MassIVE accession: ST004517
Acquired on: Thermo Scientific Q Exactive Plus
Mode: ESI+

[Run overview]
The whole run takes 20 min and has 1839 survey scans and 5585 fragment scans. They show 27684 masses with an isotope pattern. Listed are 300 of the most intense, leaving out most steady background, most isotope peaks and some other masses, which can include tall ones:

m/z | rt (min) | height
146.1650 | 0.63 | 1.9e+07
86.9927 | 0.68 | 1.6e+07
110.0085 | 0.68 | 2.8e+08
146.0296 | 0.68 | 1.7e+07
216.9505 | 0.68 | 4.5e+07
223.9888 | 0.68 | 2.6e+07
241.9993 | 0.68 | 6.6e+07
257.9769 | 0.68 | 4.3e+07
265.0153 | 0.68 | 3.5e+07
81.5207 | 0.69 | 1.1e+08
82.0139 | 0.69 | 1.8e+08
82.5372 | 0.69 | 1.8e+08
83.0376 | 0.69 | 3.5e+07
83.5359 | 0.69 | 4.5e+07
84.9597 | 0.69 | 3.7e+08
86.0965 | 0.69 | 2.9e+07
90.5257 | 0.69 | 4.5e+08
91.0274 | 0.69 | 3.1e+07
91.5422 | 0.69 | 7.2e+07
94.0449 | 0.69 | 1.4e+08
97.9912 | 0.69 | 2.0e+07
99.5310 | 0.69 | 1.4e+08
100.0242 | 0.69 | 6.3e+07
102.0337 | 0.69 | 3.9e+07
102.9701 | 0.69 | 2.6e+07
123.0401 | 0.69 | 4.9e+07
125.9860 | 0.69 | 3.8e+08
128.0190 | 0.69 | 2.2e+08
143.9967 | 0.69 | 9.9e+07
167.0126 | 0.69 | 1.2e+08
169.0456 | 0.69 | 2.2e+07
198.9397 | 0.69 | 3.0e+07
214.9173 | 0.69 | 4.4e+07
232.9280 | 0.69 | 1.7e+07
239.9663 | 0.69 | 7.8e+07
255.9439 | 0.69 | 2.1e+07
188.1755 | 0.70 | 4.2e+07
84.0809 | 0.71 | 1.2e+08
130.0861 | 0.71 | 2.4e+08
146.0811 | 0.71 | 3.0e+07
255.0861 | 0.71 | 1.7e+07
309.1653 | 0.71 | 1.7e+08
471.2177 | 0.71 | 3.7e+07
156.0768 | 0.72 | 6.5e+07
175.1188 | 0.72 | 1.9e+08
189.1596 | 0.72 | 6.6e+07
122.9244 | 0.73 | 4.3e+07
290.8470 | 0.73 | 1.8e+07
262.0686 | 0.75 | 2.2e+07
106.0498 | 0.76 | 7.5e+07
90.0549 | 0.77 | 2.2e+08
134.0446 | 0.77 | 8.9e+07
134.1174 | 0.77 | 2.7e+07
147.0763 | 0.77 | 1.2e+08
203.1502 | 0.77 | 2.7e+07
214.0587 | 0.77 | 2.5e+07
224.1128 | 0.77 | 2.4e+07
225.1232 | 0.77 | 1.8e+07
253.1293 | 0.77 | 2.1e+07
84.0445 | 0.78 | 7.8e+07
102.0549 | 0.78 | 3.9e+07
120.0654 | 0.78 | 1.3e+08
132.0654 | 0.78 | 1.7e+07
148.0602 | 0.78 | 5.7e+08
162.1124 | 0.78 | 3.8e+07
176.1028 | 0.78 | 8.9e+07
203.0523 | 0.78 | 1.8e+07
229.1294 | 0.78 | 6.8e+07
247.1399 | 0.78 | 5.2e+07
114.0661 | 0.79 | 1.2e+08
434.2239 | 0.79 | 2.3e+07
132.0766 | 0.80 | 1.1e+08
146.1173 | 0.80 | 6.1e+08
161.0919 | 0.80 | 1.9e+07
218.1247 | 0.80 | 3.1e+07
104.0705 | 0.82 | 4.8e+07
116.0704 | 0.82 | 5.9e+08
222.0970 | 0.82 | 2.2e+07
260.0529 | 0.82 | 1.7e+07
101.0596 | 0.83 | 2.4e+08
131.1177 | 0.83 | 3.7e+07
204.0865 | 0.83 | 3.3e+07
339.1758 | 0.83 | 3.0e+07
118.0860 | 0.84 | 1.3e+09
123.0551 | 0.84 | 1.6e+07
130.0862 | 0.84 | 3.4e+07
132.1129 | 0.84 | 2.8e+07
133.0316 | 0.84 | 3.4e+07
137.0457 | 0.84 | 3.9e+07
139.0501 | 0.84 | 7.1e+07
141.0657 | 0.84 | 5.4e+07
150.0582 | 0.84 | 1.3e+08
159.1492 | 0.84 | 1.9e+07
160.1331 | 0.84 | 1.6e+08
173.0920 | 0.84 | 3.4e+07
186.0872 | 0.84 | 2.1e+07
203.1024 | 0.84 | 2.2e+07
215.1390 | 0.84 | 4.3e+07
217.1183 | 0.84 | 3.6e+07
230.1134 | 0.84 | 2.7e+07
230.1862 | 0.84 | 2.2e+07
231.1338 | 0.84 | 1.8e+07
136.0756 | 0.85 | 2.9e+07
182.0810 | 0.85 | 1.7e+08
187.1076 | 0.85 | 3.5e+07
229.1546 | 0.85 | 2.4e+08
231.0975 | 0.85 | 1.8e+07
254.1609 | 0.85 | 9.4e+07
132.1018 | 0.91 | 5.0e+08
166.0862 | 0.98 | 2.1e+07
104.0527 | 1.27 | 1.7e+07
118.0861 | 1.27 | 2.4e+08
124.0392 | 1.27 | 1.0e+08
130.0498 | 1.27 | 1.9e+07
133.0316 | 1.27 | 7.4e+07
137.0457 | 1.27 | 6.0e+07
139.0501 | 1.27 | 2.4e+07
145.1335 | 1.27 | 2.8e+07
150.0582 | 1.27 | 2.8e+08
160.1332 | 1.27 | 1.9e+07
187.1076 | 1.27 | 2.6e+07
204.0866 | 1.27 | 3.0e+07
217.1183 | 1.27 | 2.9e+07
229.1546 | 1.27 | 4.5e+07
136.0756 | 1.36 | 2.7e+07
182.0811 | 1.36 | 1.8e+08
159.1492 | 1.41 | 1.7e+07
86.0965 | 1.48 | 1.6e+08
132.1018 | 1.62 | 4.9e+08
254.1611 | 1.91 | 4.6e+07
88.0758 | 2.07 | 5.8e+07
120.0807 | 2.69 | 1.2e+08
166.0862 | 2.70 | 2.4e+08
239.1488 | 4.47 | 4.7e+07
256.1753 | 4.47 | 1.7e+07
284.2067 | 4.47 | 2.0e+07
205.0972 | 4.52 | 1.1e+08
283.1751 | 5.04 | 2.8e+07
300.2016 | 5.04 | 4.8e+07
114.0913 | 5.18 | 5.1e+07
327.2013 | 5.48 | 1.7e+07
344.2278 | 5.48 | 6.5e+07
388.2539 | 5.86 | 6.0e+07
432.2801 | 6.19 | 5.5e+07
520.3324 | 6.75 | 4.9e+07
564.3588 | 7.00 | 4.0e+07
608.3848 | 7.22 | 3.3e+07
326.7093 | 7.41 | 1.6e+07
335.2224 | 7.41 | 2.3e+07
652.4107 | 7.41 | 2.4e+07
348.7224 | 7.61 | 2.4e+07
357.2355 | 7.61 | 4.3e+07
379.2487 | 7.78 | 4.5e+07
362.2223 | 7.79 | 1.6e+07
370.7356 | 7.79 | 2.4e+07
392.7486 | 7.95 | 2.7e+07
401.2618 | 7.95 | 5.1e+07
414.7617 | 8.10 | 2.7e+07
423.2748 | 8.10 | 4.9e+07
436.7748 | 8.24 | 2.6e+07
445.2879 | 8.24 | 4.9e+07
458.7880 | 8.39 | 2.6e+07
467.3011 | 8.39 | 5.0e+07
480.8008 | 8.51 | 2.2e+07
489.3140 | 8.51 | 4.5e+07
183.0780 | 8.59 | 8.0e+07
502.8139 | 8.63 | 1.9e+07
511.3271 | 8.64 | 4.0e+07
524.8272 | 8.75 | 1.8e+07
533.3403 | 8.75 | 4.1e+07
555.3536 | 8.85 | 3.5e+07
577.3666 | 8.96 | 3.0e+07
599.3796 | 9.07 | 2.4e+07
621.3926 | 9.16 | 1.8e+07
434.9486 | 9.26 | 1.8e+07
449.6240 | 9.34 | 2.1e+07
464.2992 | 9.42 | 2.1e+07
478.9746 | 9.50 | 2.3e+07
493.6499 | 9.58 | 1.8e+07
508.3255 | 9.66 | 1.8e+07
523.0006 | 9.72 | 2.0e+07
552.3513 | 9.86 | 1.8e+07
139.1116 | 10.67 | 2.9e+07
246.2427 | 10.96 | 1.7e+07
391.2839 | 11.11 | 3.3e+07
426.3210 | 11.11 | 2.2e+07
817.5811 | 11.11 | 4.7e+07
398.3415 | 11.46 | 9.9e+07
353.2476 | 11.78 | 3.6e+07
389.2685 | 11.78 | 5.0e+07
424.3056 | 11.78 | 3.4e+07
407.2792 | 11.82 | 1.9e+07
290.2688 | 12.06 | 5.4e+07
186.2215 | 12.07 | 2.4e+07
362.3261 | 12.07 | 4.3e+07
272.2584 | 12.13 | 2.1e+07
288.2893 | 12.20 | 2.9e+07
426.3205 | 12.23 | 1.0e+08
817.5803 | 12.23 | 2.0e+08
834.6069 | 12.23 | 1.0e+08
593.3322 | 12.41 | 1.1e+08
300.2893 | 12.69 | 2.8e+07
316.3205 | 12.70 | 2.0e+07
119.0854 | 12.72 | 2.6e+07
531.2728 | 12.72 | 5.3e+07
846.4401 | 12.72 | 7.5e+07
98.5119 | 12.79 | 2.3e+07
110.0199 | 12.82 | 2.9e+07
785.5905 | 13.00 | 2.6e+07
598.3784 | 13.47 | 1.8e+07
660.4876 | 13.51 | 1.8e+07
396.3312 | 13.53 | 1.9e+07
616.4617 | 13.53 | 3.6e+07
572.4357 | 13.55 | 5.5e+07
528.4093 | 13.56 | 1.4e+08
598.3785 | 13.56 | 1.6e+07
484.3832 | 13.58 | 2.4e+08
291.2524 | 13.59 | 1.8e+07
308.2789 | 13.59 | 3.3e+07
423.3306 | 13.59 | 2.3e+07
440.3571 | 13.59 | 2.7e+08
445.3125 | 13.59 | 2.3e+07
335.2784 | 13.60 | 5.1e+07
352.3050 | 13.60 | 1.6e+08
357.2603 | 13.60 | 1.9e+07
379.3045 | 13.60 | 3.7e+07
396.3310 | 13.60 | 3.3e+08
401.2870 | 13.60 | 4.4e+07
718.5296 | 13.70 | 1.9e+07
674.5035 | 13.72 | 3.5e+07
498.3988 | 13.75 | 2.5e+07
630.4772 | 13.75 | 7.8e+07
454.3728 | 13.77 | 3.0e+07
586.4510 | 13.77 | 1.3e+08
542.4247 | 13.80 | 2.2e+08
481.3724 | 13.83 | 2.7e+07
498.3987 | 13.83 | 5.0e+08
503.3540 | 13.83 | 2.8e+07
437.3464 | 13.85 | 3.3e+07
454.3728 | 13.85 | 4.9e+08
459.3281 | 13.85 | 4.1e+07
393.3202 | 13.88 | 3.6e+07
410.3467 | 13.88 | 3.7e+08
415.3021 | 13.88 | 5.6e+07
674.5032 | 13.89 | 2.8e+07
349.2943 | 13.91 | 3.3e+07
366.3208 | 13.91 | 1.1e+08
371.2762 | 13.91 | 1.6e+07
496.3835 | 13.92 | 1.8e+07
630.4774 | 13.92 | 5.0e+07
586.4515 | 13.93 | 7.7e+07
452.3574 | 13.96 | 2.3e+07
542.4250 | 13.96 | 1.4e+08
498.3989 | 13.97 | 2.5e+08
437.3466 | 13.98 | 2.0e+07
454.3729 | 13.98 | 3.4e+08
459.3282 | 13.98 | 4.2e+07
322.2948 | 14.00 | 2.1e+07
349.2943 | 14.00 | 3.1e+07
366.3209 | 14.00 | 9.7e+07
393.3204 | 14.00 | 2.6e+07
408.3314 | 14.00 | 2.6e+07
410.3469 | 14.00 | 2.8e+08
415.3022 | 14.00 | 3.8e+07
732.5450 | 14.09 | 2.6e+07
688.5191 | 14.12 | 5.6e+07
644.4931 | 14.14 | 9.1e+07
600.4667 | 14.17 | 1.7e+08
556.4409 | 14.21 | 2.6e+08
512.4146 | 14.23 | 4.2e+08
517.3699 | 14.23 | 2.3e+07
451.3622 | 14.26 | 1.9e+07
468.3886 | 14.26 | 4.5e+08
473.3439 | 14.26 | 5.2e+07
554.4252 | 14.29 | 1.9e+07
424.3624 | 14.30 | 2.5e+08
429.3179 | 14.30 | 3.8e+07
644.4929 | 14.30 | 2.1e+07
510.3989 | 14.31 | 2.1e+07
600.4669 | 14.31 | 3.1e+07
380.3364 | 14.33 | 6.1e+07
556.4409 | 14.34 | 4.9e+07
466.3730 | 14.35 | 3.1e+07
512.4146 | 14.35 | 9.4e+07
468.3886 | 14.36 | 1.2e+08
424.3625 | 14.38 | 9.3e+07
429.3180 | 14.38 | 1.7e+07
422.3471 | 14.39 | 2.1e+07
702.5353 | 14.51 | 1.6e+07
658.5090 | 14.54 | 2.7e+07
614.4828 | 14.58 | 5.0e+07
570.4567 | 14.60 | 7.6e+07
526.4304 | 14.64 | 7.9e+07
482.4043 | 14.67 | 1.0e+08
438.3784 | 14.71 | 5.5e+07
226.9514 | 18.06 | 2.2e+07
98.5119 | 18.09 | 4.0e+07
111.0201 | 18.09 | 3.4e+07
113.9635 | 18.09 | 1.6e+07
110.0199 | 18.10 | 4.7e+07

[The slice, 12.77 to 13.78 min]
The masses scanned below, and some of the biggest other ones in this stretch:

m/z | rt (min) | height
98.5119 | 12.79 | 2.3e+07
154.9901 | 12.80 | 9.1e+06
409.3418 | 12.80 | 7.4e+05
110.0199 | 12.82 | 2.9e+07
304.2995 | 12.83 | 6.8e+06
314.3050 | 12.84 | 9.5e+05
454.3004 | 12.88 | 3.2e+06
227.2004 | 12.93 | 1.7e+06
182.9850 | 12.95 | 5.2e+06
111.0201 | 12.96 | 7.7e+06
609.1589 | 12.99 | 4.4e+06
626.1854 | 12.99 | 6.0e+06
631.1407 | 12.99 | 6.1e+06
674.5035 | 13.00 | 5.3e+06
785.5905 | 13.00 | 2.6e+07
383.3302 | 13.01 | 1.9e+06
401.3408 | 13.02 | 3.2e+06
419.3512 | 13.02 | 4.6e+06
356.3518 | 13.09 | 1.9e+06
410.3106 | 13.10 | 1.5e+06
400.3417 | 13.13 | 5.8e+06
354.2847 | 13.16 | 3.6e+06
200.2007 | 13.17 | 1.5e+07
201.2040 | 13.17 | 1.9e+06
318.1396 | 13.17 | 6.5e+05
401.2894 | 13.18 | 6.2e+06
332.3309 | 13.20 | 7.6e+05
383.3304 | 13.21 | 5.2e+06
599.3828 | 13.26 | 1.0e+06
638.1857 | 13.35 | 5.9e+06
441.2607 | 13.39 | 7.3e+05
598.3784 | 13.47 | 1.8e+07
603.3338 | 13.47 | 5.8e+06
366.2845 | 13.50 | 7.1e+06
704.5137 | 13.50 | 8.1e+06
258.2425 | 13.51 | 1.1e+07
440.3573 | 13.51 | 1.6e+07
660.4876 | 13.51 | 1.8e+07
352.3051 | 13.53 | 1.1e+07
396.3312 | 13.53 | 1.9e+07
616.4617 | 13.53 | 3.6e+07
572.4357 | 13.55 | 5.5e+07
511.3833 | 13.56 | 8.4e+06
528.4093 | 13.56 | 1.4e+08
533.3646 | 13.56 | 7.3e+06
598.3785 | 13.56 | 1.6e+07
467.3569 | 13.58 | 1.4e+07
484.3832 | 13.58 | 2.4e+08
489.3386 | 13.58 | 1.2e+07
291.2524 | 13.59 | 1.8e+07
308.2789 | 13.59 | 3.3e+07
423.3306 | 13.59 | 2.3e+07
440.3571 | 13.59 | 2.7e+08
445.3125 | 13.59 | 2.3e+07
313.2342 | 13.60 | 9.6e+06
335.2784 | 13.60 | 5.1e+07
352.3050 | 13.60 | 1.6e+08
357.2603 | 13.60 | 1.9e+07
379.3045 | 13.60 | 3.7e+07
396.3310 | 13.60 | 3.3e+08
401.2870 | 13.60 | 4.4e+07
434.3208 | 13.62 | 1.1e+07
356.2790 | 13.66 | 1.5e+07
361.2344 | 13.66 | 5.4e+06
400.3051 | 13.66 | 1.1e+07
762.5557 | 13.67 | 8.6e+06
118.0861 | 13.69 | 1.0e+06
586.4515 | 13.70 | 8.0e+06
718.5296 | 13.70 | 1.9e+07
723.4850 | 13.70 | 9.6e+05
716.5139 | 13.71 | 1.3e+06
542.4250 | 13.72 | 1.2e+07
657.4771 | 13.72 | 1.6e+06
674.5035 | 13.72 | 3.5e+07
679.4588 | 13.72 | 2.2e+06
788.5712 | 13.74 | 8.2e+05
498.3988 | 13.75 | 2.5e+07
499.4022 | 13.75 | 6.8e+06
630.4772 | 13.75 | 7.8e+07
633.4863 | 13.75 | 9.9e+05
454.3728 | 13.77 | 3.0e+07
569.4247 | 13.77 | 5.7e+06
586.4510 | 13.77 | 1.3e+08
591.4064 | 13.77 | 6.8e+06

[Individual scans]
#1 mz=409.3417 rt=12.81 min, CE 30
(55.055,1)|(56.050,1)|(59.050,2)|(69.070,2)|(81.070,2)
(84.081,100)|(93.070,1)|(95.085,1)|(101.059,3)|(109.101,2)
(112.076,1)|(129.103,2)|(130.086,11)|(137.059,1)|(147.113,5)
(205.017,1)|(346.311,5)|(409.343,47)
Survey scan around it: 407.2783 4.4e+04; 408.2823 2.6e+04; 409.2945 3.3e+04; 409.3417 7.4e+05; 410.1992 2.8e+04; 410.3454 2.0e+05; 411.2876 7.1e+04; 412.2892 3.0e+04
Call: C24H45N2O3+; most likely C24H44N2O3 as [M+H]+. No structure assigned. (p = 0.98).
Peaks: m/z 84.081 C5H10N+; m/z 130.086 C6H12NO2+; m/z 147.113 C6H15N2O2+; m/z 346.311 C23H40NO+ (loss of CH5NO2); m/z 409.343 precursor

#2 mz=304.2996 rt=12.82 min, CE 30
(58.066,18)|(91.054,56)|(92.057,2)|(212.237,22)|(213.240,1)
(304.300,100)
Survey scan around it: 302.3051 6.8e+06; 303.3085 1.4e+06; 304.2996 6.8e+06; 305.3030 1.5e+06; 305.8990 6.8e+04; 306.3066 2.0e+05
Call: Composition C21H38N+; not identified further. (p = 1.00).
Peaks: m/z 58.066 C3H8N+; m/z 91.054 C7H7+; m/z 212.237 C14H30N+ (loss of C7H8); m/z 304.300 precursor

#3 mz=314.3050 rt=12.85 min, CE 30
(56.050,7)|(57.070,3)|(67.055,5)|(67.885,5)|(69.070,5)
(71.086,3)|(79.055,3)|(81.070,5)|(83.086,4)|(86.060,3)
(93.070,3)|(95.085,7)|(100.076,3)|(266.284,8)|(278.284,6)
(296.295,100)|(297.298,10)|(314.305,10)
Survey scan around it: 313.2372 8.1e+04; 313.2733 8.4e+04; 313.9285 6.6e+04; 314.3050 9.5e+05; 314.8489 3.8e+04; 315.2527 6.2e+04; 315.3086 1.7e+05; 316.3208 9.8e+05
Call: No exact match. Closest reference: SPB 17:1;O2 ([M+H]+ 286.2741), shifted by +28.0313 (+C2H4). Ion C19H40NO2+, neutral C19H39NO2. The link is tentative.
Peaks: m/z 56.050 C3H6N+; m/z 57.070 C4H9+; m/z 67.055 C5H7+; m/z 69.070 C5H9+; m/z 71.086 C5H11+; m/z 79.055 C6H7+; m/z 81.070 C6H9+; m/z 83.086 C6H11+; m/z 86.060 C4H8NO+; m/z 93.070 C7H9+; m/z 95.085 C7H11+; m/z 100.076 C5H10NO+; m/z 266.284 C18H36N+ (loss of CH4O2); m/z 278.284 C19H36N+ (loss of 2 H2O); m/z 296.295 C19H38NO+ (loss of H2O); m/z 314.305 precursor

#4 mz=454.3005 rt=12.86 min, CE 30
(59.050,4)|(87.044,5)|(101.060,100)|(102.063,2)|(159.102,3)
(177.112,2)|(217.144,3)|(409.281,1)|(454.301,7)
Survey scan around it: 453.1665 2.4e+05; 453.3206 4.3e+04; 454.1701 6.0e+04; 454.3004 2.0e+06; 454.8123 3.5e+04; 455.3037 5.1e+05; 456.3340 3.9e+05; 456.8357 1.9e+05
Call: Level 4: C21H40O9 | [M+NH4]+.
Peaks: m/z 87.044 C4H7O2+; m/z 101.060 C5H9O2+; m/z 454.301 precursor

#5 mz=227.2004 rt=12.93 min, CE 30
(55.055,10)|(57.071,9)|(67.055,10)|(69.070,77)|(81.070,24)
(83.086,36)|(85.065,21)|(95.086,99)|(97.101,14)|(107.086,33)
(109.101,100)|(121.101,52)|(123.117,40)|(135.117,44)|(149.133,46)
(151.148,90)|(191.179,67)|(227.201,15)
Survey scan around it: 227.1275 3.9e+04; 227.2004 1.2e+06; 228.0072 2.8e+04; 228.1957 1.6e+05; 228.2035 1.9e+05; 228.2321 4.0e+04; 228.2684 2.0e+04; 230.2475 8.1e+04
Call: C14H27O2+; most likely C14H26O2 as [M+H]+. No structure assigned. (p = 0.95).
Peaks: m/z 55.055 C4H7+; m/z 57.071 C4H9+; m/z 67.055 C5H7+; m/z 69.070 C5H9+; m/z 81.070 C6H9+; m/z 83.086 C6H11+; m/z 85.065 C5H9O+; m/z 95.086 C7H11+; m/z 97.101 C7H13+; m/z 107.086 C8H11+; m/z 109.101 C8H13+; m/z 121.101 C9H13+; m/z 123.117 C9H15+; m/z 149.133 C11H17+; m/z 151.148 C11H19+ (loss of C3H8O2); m/z 191.179 C14H23+ (loss of 2 H2O); m/z 227.201 precursor

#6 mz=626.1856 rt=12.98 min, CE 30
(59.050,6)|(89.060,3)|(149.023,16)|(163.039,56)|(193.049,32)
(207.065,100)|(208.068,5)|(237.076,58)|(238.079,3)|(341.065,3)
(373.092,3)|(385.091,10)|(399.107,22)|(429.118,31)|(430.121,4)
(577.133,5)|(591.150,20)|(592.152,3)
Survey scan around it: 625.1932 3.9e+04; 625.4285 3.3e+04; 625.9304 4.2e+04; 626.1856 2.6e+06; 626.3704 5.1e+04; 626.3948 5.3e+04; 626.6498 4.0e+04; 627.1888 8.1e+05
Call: C31H32NO13+; most likely C31H28O13 as [M+NH4]+. No structure assigned. (p = 0.94).
Peaks: m/z 59.050 C3H7O+; m/z 149.023 C8H5O3+; m/z 163.039 C9H7O3+; m/z 193.049 C10H9O4+; m/z 207.065 C11H11O4+; m/z 237.076 C12H13O5+; m/z 385.091 C20H17O8+; m/z 399.107 C21H19O8+; m/z 429.118 C22H21O9+; m/z 577.133 C30H25O12+; m/z 591.150 C31H27O12+ (loss of H2O + NH3)
Ranked candidates for C31H28O13 [M+NH4]+: COC(=O)c1ccc(C(=O)OCCOC(=O)c2ccc(C(=O)OCCOC(=O)c3ccc(C(=O)OCCO)cc3)cc2)cc1 (in silico): 0.15; not listed: 0.85

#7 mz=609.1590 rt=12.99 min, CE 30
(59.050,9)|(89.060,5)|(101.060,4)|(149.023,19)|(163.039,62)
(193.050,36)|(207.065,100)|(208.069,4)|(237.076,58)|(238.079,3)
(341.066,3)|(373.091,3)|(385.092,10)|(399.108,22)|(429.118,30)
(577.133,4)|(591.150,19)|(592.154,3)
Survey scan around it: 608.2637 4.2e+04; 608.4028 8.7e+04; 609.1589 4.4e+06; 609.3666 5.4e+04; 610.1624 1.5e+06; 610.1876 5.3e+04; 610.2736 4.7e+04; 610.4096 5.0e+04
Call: Elutes with scan 6, and together they fit one molecule, C31H28O13, as [M+NH4]+ there and [M+H]+ here. So this ion is probably C31H29O13+.
Peaks: m/z 59.050 C3H7O+; m/z 89.060 C4H9O2+; m/z 149.023 C8H5O3+; m/z 163.039 C9H7O3+; m/z 193.050 C10H9O4+; m/z 207.065 C11H11O4+; m/z 237.076 C12H13O5+; m/z 385.092 C20H17O8+; m/z 399.108 C21H19O8+; m/z 429.118 C22H21O9+; m/z 577.133 C30H25O12+ (loss of CH4O); m/z 591.150 C31H27O12+ (loss of H2O)

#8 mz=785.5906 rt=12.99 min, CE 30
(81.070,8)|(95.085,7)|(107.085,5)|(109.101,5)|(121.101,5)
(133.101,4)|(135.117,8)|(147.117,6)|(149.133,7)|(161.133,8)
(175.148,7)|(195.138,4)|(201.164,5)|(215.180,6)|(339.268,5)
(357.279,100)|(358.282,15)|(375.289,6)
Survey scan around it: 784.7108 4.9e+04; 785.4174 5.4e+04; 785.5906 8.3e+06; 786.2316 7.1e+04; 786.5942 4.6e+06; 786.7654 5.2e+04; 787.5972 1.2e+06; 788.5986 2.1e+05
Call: Composition C48H81O8+; not identified further. (p = 1.00). Likely class: Steroids and steroid derivatives.
Peaks: m/z 81.070 C6H9+; m/z 95.085 C7H11+; m/z 107.085 C8H11+; m/z 109.101 C8H13+; m/z 121.101 C9H13+; m/z 135.117 C10H15+; m/z 147.117 C11H15+; m/z 149.133 C11H17+; m/z 161.133 C12H17+; m/z 175.148 C13H19+; m/z 195.138 C12H19O2+; m/z 201.164 C15H21+; m/z 215.180 C16H23+; m/z 339.268 C24H35O+; m/z 357.279 C24H37O2+; m/z 375.289 C24H39O3+

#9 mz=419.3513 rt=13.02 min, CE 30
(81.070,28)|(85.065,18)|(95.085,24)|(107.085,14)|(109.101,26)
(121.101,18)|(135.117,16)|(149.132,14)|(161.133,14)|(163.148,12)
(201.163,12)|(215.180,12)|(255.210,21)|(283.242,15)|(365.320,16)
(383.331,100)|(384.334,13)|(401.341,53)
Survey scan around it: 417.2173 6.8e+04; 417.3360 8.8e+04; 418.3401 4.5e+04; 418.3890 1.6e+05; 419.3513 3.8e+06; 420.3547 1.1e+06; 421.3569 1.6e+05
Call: Composition C27H47O3+; not identified further. (p = 1.00).
Peaks: m/z 81.070 C6H9+; m/z 85.065 C5H9O+; m/z 95.085 C7H11+; m/z 107.085 C8H11+; m/z 109.101 C8H13+; m/z 121.101 C9H13+; m/z 135.117 C10H15+; m/z 149.132 C11H17+; m/z 161.133 C12H17+; m/z 163.148 C12H19+; m/z 201.163 C15H21+; m/z 215.180 C16H23+; m/z 365.320 C27H41+ (loss of 3 H2O); m/z 383.331 C27H43O+ (loss of 2 H2O); m/z 401.341 C27H45O2+ (loss of H2O)

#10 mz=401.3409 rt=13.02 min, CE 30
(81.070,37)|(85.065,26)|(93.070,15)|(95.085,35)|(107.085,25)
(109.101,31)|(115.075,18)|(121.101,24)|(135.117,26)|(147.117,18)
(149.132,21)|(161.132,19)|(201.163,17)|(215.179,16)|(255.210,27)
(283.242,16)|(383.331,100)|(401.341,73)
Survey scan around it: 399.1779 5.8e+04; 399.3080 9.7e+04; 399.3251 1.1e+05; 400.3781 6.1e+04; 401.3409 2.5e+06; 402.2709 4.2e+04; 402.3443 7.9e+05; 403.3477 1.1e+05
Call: Comes out with scan 9, and the two masses fit one molecule, C27H46O3, as [M+H]+ there and [M+H-H2O]+ here. So this ion is probably C27H45O2+.
Peaks: m/z 81.070 C6H9+; m/z 85.065 C5H9O+; m/z 93.070 C7H9+; m/z 95.085 C7H11+; m/z 107.085 C8H11+; m/z 109.101 C8H13+; m/z 115.075 C6H11O2+; m/z 121.101 C9H13+; m/z 135.117 C10H15+; m/z 147.117 C11H15+; m/z 149.132 C11H17+; m/z 161.132 C12H17+; m/z 201.163 C15H21+; m/z 215.179 C16H23+; m/z 255.210 C19H27+; m/z 283.242 C21H31+; m/z 383.331 C27H43O+ (loss of H2O); m/z 401.341 precursor

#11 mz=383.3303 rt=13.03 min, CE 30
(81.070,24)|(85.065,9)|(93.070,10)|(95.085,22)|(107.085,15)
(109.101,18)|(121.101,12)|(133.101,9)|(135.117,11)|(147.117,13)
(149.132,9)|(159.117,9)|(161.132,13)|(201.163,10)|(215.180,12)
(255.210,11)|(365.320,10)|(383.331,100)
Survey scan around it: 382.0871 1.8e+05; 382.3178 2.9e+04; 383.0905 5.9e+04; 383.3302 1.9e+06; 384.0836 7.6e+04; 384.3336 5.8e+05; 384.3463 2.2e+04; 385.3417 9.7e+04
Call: Appears at about the same time as scan 9, and the two masses fit one molecule, C27H46O3, as [M+H]+ there and [M+H-2H2O]+ here. The ion is then C27H43O+.
Peaks: m/z 81.070 C6H9+; m/z 85.065 C5H9O+; m/z 93.070 C7H9+; m/z 95.085 C7H11+; m/z 107.085 C8H11+; m/z 109.101 C8H13+; m/z 121.101 C9H13+; m/z 135.117 C10H15+; m/z 147.117 C11H15+; m/z 149.132 C11H17+; m/z 159.117 C12H15+; m/z 161.132 C12H17+; m/z 201.163 C15H21+; m/z 215.180 C16H23+; m/z 255.210 C19H27+; m/z 365.320 C27H41+ (loss of H2O); m/z 383.331 precursor

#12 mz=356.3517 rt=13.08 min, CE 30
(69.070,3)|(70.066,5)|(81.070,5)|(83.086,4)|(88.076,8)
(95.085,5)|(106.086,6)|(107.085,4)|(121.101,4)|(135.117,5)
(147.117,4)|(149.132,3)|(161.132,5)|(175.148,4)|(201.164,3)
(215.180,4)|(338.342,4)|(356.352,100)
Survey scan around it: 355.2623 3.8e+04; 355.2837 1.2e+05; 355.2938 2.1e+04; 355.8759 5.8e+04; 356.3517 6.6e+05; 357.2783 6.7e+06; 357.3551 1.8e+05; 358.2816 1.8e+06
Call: Composition C22H46NO2+; not identified further. (p = 0.92).
Peaks: m/z 69.070 C5H9+; m/z 70.066 C4H8N+; m/z 81.070 C6H9+; m/z 83.086 C6H11+; m/z 88.076 C4H10NO+; m/z 95.085 C7H11+; m/z 106.086 C4H12NO2+; m/z 107.085 C8H11+; m/z 121.101 C9H13+; m/z 135.117 C10H15+; m/z 147.117 C11H15+; m/z 149.132 C11H17+; m/z 161.132 C12H17+; m/z 175.148 C13H19+; m/z 338.342 C22H44NO+ (loss of H2O); m/z 356.352 precursor

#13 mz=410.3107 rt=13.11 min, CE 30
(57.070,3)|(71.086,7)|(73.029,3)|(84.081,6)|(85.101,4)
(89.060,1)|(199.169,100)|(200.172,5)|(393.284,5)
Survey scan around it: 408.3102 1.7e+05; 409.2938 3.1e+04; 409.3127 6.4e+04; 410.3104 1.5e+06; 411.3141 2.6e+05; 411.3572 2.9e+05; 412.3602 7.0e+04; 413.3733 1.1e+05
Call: Composition C20H44NO7+; not identified further. (p = 0.99).
Peaks: m/z 71.086 C5H11+; m/z 199.169 C12H23O2+; m/z 393.284 C20H41O7+ (loss of NH3)

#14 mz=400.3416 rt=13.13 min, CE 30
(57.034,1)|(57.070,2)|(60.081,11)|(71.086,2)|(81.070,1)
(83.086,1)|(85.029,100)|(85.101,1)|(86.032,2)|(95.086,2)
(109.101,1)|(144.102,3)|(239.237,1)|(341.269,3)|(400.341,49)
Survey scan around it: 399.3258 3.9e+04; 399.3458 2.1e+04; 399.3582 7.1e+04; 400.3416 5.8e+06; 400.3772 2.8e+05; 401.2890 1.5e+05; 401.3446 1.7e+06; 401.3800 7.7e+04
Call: Composition C23H46NO4+; not identified further. (p = 1.00).
Peaks: m/z 60.081 C3H10N+; m/z 85.029 C4H5O2+; m/z 400.341 precursor

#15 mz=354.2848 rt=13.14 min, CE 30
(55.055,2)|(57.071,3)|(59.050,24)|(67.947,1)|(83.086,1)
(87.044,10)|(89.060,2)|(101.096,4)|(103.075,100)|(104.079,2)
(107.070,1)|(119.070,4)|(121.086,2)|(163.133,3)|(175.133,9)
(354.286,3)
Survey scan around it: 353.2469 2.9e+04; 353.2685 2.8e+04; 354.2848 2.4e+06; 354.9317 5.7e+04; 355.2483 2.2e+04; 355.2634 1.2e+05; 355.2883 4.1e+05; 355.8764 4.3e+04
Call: C17H40NO6+; most likely C17H36O6 as [M+NH4]+. No structure assigned. (p = 0.95).
Peaks: m/z 59.050 C3H7O+; m/z 87.044 C4H7O2+; m/z 103.075 C5H11O2+; m/z 175.133 C9H19O3+; m/z 354.286 precursor
Ranked candidates for C17H36O6 [M+NH4]+: CCCCOCCOCCOCOCCOCCOCCCC: 0.42; not listed: 0.58

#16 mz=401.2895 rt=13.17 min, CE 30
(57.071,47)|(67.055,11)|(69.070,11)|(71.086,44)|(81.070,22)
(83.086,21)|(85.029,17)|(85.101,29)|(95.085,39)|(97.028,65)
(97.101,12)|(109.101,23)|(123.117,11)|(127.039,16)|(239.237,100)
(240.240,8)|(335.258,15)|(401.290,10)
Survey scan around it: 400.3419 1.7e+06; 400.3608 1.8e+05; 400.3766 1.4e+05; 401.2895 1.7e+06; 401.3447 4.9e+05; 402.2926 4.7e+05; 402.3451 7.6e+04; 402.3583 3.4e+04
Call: Composition C22H41O6+; not identified further. (p = 1.00).
Peaks: m/z 57.071 C4H9+; m/z 67.055 C5H7+; m/z 69.070 C5H9+; m/z 71.086 C5H11+; m/z 81.070 C6H9+; m/z 83.086 C6H11+; m/z 85.029 C4H5O2+; m/z 85.101 C6H13+; m/z 95.085 C7H11+; m/z 97.028 C5H5O2+; m/z 97.101 C7H13+; m/z 109.101 C8H13+; m/z 123.117 C9H15+; m/z 127.039 C6H7O3+; m/z 239.237 C16H31O+; m/z 335.258 C21H35O3+; m/z 401.290 precursor

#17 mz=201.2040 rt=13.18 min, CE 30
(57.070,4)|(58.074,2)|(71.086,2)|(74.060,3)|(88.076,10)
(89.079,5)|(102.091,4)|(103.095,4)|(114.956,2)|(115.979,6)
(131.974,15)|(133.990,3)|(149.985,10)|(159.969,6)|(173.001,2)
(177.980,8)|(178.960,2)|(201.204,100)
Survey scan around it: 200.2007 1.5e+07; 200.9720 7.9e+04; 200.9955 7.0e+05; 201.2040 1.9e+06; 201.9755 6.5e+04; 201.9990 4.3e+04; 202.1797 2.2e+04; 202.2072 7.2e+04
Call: Composition C12H26NO+; not identified further. What was isolated is the M+1 isotope of that ion.

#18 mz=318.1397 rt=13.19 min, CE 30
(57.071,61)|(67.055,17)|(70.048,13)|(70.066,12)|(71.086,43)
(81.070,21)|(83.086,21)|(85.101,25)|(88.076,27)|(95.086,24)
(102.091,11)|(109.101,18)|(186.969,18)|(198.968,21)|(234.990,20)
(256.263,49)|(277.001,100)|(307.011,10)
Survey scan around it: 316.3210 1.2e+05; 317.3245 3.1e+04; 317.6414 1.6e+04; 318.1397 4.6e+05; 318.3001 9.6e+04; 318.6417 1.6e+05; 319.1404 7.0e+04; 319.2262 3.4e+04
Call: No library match. No confident formula. By mass alone: 109.101 C8H13+, 102.091 C5H12NO+, 95.086 C7H11+, 88.076 C4H10NO+, 85.101 C6H13+, 83.086 C6H11+, 81.070 C6H9+, 71.086 C5H11+, 70.066 C4H8N+, 57.071 C4H9+.

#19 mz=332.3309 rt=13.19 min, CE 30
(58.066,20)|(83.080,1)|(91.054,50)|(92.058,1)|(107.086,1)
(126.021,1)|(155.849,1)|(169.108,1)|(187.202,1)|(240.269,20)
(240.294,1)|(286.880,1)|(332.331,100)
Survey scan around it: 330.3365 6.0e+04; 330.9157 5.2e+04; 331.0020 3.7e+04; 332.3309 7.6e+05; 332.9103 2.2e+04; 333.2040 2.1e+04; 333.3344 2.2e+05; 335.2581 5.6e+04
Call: Composition C23H42N+; not identified further. (p = 1.00).
Peaks: m/z 58.066 C3H8N+; m/z 91.054 C7H7+; m/z 240.269 C16H34N+ (loss of C7H8); m/z 332.331 precursor

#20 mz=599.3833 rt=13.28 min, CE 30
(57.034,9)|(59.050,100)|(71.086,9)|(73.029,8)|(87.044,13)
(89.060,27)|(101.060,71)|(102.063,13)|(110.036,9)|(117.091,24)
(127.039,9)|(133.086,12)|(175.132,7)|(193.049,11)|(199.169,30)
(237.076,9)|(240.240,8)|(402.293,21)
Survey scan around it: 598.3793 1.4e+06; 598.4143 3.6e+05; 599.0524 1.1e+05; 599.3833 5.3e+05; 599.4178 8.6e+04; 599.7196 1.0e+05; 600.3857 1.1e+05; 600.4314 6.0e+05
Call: C28H56NO12+; most likely C28H52O12 as [M+NH4]+. No structure assigned. What was isolated is the M+1 isotope of that ion. (p = 0.85)

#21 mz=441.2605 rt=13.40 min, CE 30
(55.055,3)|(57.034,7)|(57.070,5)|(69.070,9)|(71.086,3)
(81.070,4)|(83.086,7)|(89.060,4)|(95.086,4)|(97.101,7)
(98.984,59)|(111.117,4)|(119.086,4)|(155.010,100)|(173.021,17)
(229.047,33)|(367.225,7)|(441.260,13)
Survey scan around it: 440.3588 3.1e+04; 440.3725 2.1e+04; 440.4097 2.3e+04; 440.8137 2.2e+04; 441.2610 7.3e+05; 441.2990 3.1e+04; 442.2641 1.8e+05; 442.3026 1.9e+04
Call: A weak lead: LPG O-14:1, C20H41O8P, [M+H]+. (p = 0.63).
Peaks: m/z 57.034 C3H5O+; m/z 57.070 C4H9+; m/z 69.070 C5H9+; m/z 81.070 C6H9+; m/z 83.086 C6H11+; m/z 97.101 C7H13+; m/z 98.984 H4O4P+; m/z 111.117 C8H15+; m/z 155.010 C3H8O5P+; m/z 173.021 C3H10O6P+; m/z 229.047 C6H14O7P+; m/z 367.225 C17H36O6P+ (loss of C3H6O2); m/z 441.260 precursor

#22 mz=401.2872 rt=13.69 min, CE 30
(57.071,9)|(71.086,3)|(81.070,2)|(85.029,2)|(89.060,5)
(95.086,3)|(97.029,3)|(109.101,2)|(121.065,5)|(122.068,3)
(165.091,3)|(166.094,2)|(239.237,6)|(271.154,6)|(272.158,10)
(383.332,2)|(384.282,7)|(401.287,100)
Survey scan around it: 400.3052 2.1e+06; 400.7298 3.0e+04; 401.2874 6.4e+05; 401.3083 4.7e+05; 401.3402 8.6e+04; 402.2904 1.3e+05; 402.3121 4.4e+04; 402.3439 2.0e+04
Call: Composition C20H42NaO6+; not identified further. This ion alone may not settle the call. (p = 0.97).
Peaks: m/z 57.071 C4H9+; m/z 71.086 C5H11+; m/z 81.070 C6H9+; m/z 85.029 C4H5O2+; m/z 89.060 C4H9O2+; m/z 95.086 C7H11+; m/z 97.029 C5H5O2+; m/z 109.101 C8H13+; m/z 121.065 C8H9O+; m/z 165.091 C10H13O2+; m/z 239.237 C16H31O+; m/z 401.287 precursor

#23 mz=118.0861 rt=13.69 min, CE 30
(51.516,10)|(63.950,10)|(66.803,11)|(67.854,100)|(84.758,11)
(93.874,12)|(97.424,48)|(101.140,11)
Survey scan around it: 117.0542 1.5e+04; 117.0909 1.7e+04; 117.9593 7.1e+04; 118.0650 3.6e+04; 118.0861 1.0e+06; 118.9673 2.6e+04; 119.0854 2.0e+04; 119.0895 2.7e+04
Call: Composition C5H12NO2+; not identified further. Much of the strong signal is not assigned to this ion.

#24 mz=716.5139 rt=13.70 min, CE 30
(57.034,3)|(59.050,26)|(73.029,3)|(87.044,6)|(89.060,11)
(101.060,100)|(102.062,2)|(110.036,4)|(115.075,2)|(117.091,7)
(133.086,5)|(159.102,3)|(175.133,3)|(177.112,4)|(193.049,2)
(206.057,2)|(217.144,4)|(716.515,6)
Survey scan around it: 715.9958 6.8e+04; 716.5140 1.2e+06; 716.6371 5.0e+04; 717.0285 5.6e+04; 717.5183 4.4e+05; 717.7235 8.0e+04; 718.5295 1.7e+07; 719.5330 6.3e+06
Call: C35H74NO13+; most likely C35H70O13 as [M+NH4]+. No structure assigned. (p = 0.70).
Peaks: m/z 59.050 C3H7O+; m/z 87.044 C4H7O2+; m/z 89.060 C4H9O2+; m/z 101.060 C5H9O2+; m/z 117.091 C6H13O2+; m/z 716.515 precursor

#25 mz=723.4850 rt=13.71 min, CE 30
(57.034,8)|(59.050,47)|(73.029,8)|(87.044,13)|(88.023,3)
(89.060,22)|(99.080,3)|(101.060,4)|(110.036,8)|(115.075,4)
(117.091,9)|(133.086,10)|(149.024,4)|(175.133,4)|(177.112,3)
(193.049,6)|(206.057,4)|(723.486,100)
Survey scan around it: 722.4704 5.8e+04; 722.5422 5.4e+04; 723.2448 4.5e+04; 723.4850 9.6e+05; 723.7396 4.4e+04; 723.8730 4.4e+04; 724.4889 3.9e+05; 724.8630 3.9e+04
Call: C35H72NaO13+; most likely C35H72O13 as [M+Na]+. No structure assigned. (p = 0.85). Likely class: Organooxygen compounds. This ion alone may not settle the call.
Peaks: m/z 57.034 C3H5O+; m/z 59.050 C3H7O+; m/z 73.029 C3H5O2+; m/z 87.044 C4H7O2+; m/z 89.060 C4H9O2+; m/z 99.080 C6H11O+; m/z 101.060 C5H9O2+; m/z 110.036 C6H6O2+•; m/z 115.075 C6H11O2+; m/z 117.091 C6H13O2+; m/z 149.024 C8H5O3+; m/z 175.133 C9H19O3+; m/z 177.112 C8H17O4+; m/z 193.049 C10H9O4+; m/z 723.486 precursor

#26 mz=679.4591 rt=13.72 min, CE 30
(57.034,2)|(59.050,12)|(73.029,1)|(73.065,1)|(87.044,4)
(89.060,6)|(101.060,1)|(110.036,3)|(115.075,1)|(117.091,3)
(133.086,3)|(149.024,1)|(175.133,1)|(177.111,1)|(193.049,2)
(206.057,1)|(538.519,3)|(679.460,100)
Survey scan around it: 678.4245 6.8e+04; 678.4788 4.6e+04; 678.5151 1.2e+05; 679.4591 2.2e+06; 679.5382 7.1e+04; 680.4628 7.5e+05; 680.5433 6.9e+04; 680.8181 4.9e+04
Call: C33H68NaO12+; most likely C33H68O12 as [M+Na]+. No structure assigned. This ion alone may not settle the call. (p = 0.83).
Peaks: m/z 57.034 C3H5O+; m/z 59.050 C3H7O+; m/z 73.029 C3H5O2+; m/z 73.065 C4H9O+; m/z 87.044 C4H7O2+; m/z 89.060 C4H9O2+; m/z 101.060 C5H9O2+; m/z 110.036 C6H6O2+•; m/z 115.075 C6H11O2+; m/z 117.091 C6H13O2+; m/z 149.024 C8H5O3+; m/z 175.133 C9H19O3+; m/z 177.111 C8H17O4+; m/z 193.049 C10H9O4+; m/z 679.460 precursor

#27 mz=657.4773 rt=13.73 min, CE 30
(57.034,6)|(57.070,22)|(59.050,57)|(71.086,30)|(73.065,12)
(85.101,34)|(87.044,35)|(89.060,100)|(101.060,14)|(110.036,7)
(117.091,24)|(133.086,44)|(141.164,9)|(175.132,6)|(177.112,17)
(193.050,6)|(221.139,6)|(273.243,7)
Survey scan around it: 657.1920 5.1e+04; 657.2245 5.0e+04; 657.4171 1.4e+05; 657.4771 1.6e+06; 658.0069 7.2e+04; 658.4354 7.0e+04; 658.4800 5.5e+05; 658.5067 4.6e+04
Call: Appears at about the same time as scan 26, and the two masses fit one molecule, C33H68O12, as [M+Na]+ there and [M+H]+ here. Tentatively CCCCCCCCCCCOCCOCCOCCOCCOCCOCCOCCOCCOCCOCCOCCO or a related isomer (C33H68O12, [M+H]+). (p = 0.51).
Peaks: m/z 57.034 C3H5O+; m/z 57.070 C4H9+; m/z 59.050 C3H7O+; m/z 71.086 C5H11+; m/z 73.065 C4H9O+; m/z 85.101 C6H13+; m/z 87.044 C4H7O2+; m/z 89.060 C4H9O2+; m/z 101.060 C5H9O2+; m/z 117.091 C6H13O2+; m/z 141.164 C10H21+; m/z 175.132 C9H19O3+; m/z 177.112 C8H17O4+; m/z 193.050 C10H9O4+; m/z 221.139 C10H21O5+; m/z 273.243 C16H33O3+

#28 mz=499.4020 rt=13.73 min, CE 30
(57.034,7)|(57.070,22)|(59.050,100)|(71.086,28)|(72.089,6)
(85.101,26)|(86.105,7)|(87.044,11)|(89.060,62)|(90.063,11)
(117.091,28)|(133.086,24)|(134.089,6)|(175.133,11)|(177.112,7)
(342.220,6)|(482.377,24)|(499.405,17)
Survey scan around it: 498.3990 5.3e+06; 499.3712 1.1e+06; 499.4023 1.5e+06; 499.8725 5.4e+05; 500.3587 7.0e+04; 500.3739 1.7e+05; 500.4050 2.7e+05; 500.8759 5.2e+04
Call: Tentatively CCCCCCCCCCCOCCOCCOCCOCCOCCOCCOCCO or a related isomer (C25H52O8, [M+NH4]+). What was isolated is the M+1 isotope of that ion. (p = 0.51) The spectrum may be mixed.

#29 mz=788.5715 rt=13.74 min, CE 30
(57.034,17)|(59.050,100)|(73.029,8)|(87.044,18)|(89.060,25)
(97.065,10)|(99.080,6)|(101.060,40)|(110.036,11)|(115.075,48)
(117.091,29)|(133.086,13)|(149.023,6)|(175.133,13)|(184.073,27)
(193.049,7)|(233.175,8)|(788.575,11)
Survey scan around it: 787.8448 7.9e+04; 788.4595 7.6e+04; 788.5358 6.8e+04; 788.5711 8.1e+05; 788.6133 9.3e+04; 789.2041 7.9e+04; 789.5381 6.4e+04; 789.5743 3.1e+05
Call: Tentative composition C39H82NO14+. This ion alone may not settle the call. (p = 0.59).
Peaks: m/z 57.034 C3H5O+; m/z 59.050 C3H7O+; m/z 73.029 C3H5O2+; m/z 87.044 C4H7O2+; m/z 89.060 C4H9O2+; m/z 97.065 C6H9O+; m/z 99.080 C6H11O+; m/z 101.060 C5H9O2+; m/z 110.036 C6H6O2+•; m/z 115.075 C6H11O2+; m/z 117.091 C6H13O2+; m/z 149.023 C8H5O3+; m/z 175.133 C9H19O3+; m/z 193.049 C10H9O4+; m/z 233.175 C12H25O4+; m/z 788.575 precursor

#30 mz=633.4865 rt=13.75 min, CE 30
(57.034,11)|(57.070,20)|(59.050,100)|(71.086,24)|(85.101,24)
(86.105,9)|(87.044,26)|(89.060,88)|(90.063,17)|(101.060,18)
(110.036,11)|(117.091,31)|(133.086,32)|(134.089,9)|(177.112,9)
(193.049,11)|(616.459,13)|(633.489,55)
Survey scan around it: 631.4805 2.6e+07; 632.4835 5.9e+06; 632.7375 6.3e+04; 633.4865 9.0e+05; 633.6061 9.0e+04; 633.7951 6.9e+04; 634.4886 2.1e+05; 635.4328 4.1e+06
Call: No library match. No confident formula. Neutral losses: NH3 to 616.459. By mass alone: 117.091 C6H13O2+, 101.060 C5H9O2+, 89.060 C4H9O2+, 87.044 C4H7O2+, 85.101 C6H13+, 71.086 C5H11+, 59.050 C3H7O+, 57.070 C4H9+, 57.034 C3H5O+. Often a marker: 89.060 (polyethylene glycol unit); isomers are possible.

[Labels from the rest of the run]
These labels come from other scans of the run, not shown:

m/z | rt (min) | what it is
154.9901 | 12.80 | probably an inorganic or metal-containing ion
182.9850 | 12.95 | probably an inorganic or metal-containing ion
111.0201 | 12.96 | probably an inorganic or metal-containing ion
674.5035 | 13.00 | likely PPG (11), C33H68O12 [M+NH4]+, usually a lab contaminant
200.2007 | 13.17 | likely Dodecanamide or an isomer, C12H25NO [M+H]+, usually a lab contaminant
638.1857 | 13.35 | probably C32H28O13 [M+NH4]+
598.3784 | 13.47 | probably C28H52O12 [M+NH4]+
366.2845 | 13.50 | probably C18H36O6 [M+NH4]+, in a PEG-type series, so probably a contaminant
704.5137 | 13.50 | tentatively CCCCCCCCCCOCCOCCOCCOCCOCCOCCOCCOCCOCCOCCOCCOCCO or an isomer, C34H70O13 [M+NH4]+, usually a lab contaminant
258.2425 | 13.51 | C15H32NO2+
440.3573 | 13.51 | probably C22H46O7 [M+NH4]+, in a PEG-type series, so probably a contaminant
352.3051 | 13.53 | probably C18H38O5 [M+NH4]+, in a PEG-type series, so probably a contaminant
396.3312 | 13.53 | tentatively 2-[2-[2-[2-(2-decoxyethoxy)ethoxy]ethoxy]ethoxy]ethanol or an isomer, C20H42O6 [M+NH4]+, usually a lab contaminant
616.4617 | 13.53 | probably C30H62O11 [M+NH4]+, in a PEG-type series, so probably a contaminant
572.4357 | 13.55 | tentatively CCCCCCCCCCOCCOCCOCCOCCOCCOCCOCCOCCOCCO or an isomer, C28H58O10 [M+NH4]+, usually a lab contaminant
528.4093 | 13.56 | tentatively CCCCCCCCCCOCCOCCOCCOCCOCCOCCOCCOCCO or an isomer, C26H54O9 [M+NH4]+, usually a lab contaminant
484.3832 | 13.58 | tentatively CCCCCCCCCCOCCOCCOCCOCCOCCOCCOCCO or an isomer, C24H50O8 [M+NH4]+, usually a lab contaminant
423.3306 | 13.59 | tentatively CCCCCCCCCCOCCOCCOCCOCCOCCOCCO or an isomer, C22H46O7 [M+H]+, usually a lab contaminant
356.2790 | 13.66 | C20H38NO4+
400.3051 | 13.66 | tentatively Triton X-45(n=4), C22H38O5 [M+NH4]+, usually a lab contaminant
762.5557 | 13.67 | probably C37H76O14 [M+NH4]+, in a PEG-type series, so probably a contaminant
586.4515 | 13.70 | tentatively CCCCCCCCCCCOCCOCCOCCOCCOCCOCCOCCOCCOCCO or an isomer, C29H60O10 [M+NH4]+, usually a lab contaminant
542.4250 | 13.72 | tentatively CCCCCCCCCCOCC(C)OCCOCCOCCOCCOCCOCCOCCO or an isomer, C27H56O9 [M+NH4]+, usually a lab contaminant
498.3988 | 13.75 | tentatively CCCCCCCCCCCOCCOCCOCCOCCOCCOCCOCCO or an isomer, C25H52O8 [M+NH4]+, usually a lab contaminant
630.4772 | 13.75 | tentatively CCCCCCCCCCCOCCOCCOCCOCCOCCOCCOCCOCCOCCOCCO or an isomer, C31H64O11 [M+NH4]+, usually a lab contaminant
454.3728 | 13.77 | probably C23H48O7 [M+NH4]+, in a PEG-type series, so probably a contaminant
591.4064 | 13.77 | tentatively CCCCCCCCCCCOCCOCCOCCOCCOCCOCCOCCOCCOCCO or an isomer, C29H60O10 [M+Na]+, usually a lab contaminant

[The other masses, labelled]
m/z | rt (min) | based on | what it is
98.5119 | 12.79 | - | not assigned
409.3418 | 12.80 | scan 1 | probably C24H44N2O3 [M+H]+
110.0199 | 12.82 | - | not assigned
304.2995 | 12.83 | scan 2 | C21H38N+
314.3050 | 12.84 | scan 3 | probably C19H39NO2 [M+H]+
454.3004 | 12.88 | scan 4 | probably C21H40O9 [M+NH4]+
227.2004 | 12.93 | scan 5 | probably C14H26O2 [M+H]+
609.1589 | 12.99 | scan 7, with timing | probably [M+H]+ of the molecule that gives 626.1854 (C31H28O13)
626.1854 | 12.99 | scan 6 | probably C31H28O13 [M+NH4]+
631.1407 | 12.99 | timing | probably [M+Na]+ of the molecule that gives 626.1854 (C31H28O13)
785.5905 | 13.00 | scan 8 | C48H81O8+
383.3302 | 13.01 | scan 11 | C27H43O+
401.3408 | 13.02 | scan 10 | C27H45O2+
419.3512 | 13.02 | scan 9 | C27H47O3+
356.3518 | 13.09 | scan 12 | C22H46NO2+
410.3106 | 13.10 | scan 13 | C20H44NO7+
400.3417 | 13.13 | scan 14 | C23H46NO4+
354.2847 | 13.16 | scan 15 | probably C17H36O6 [M+NH4]+
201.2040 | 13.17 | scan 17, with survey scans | probably an isotope peak of 200.2007
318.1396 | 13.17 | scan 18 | not assigned
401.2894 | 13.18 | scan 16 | C22H41O6+
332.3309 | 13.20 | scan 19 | C23H42N+
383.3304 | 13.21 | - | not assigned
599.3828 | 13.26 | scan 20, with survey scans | probably an isotope peak of 598.3792
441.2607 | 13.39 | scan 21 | tentatively LPG O-14:1, C20H41O8P [M+H]+
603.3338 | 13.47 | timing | probably [M+Na]+ of the molecule that gives 598.3784 (C28H52O12)
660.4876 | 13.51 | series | likely an ethoxylated polymer, in a series with steps of C2H4O
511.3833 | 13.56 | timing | probably [M+H]+ of the molecule that gives 528.4093 (tentatively CCCCCCCCCCOCCOCCOCCOCCOCCOCCOCCOCCO or an isomer), usually a lab contaminant
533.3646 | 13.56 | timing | probably [M+Na]+ of the molecule that gives 528.4093 (tentatively CCCCCCCCCCOCCOCCOCCOCCOCCOCCOCCOCCO or an isomer), usually a lab contaminant
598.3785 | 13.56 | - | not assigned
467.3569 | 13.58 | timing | probably [M+H]+ of the molecule that gives 484.3832 (tentatively CCCCCCCCCCOCCOCCOCCOCCOCCOCCOCCO or an isomer), usually a lab contaminant
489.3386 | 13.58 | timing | probably [M+Na]+ of the molecule that gives 484.3832 (tentatively CCCCCCCCCCOCCOCCOCCOCCOCCOCCOCCO or an isomer), usually a lab contaminant
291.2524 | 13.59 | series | likely an ethoxylated polymer, in a series with steps of C2H4O
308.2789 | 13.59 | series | likely an ethoxylated polymer, in a series with steps of C2H4O
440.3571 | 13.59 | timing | probably [M+NH4]+ of the molecule that gives 423.3306 (tentatively CCCCCCCCCCOCCOCCOCCOCCOCCOCCO or an isomer), usually a lab contaminant
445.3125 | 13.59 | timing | probably [M+Na]+ of the molecule that gives 423.3306 (tentatively CCCCCCCCCCOCCOCCOCCOCCOCCOCCO or an isomer), usually a lab contaminant
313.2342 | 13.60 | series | likely an ethoxylated polymer, in a series with steps of C2H4O
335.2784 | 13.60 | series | likely an ethoxylated polymer, in a series with steps of C2H4O
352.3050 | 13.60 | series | likely an ethoxylated polymer, in a series with steps of C2H4O
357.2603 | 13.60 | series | likely an ethoxylated polymer, in a series with steps of C2H4O
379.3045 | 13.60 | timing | probably [M+H]+ of the molecule that gives 401.2870 (C20H42O6), in a PEG-type series, so probably a contaminant
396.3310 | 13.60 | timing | probably [M+NH4]+ of the molecule that gives 401.2870 (C20H42O6), in a PEG-type series, so probably a contaminant
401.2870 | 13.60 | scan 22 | probably C20H42NaO6+, which with 379.3045 and 396.3310 fits [M+Na]+ of C20H42O6, in a PEG-type series, so probably a contaminant
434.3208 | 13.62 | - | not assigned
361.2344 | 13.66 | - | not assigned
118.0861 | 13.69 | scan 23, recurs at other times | probably C5H12NO2+ (the spectrum may be mixed) (perhaps background, or a peak's tail)
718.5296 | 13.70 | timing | probably [M+NH4]+ of the molecule that gives 723.4850 (C35H72O13)
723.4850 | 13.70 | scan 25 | probably C35H72O13 [M+Na]+
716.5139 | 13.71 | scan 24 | probably C35H70O13 [M+NH4]+
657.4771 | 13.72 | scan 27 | tentatively CCCCCCCCCCCOCCOCCOCCOCCOCCOCCOCCOCCOCCOCCOCCO or an isomer, C33H68O12 [M+H]+, usually a lab contaminant
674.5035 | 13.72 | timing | probably [M+NH4]+ of the molecule that gives 657.4771 (C33H68O12), usually a lab contaminant
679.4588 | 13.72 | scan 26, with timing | probably [M+Na]+ of the molecule that gives 657.4771 (C33H68O12), usually a lab contaminant
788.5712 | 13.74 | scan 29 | tentatively C39H82NO14+
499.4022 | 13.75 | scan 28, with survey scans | probably an isotope peak of 498.3988
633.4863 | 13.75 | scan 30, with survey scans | probably an isotope peak of 630.4772
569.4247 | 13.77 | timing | probably [M+H]+ of the molecule that gives 591.4064 (tentatively CCCCCCCCCCCOCCOCCOCCOCCOCCOCCOCCOCCOCCO or an isomer), usually a lab contaminant
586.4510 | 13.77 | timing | probably [M+NH4]+ of the molecule that gives 591.4064 (tentatively CCCCCCCCCCCOCCOCCOCCOCCOCCOCCOCCOCCOCCO or an isomer), usually a lab contaminant

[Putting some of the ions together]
- At 12.99 min, 3 masses probably come from one molecule, C31H28O13: 626.1854 [M+NH4]+, 609.1589 [M+H]+ and 631.1407 [M+Na]+.
- At 13.47 min, 2 masses probably come from one molecule, C28H52O12: 598.3784 [M+NH4]+ and 603.3338 [M+Na]+.
- At 13.56 min, 3 masses probably come from one molecule, tentatively CCCCCCCCCCOCCOCCOCCOCCOCCOCCOCCOCCO or an isomer (C26H54O9), usually a lab contaminant: 528.4093 [M+NH4]+, 511.3833 [M+H]+ and 533.3646 [M+Na]+.
- At 13.58 min, 3 masses probably come from one molecule, tentatively CCCCCCCCCCOCCOCCOCCOCCOCCOCCOCCO or an isomer (C24H50O8), usually a lab contaminant: 484.3832 [M+NH4]+, 467.3569 [M+H]+ and 489.3386 [M+Na]+.
- At 13.59 min, 3 masses probably come from one molecule, tentatively CCCCCCCCCCOCCOCCOCCOCCOCCOCCO or an isomer (C22H46O7), usually a lab contaminant: 423.3306 [M+H]+, 445.3125 [M+Na]+ and 440.3571 [M+NH4]+.
- At 13.60 min, 3 masses probably come from one molecule, C20H42O6, in a PEG-type series, so probably a contaminant: 401.2870 [M+Na]+, 379.3045 [M+H]+ and 396.3310 [M+NH4]+.
- At 13.70 min, 2 masses probably come from one molecule, C35H72O13: 723.4850 [M+Na]+ and 718.5296 [M+NH4]+.
- At 13.72 min, 3 masses probably come from one molecule, tentatively CCCCCCCCCCCOCCOCCOCCOCCOCCOCCOCCOCCOCCOCCOCCO or an isomer (C33H68O12), usually a lab contaminant: 657.4771 [M+H]+, 679.4588 [M+Na]+ and 674.5035 [M+NH4]+.
- At 13.77 min, 3 masses probably come from one molecule, tentatively CCCCCCCCCCCOCCOCCOCCOCCOCCOCCOCCOCCOCCO or an isomer (C29H60O10), usually a lab contaminant: 591.4064 [M+Na]+, 569.4247 [M+H]+ and 586.4510 [M+NH4]+.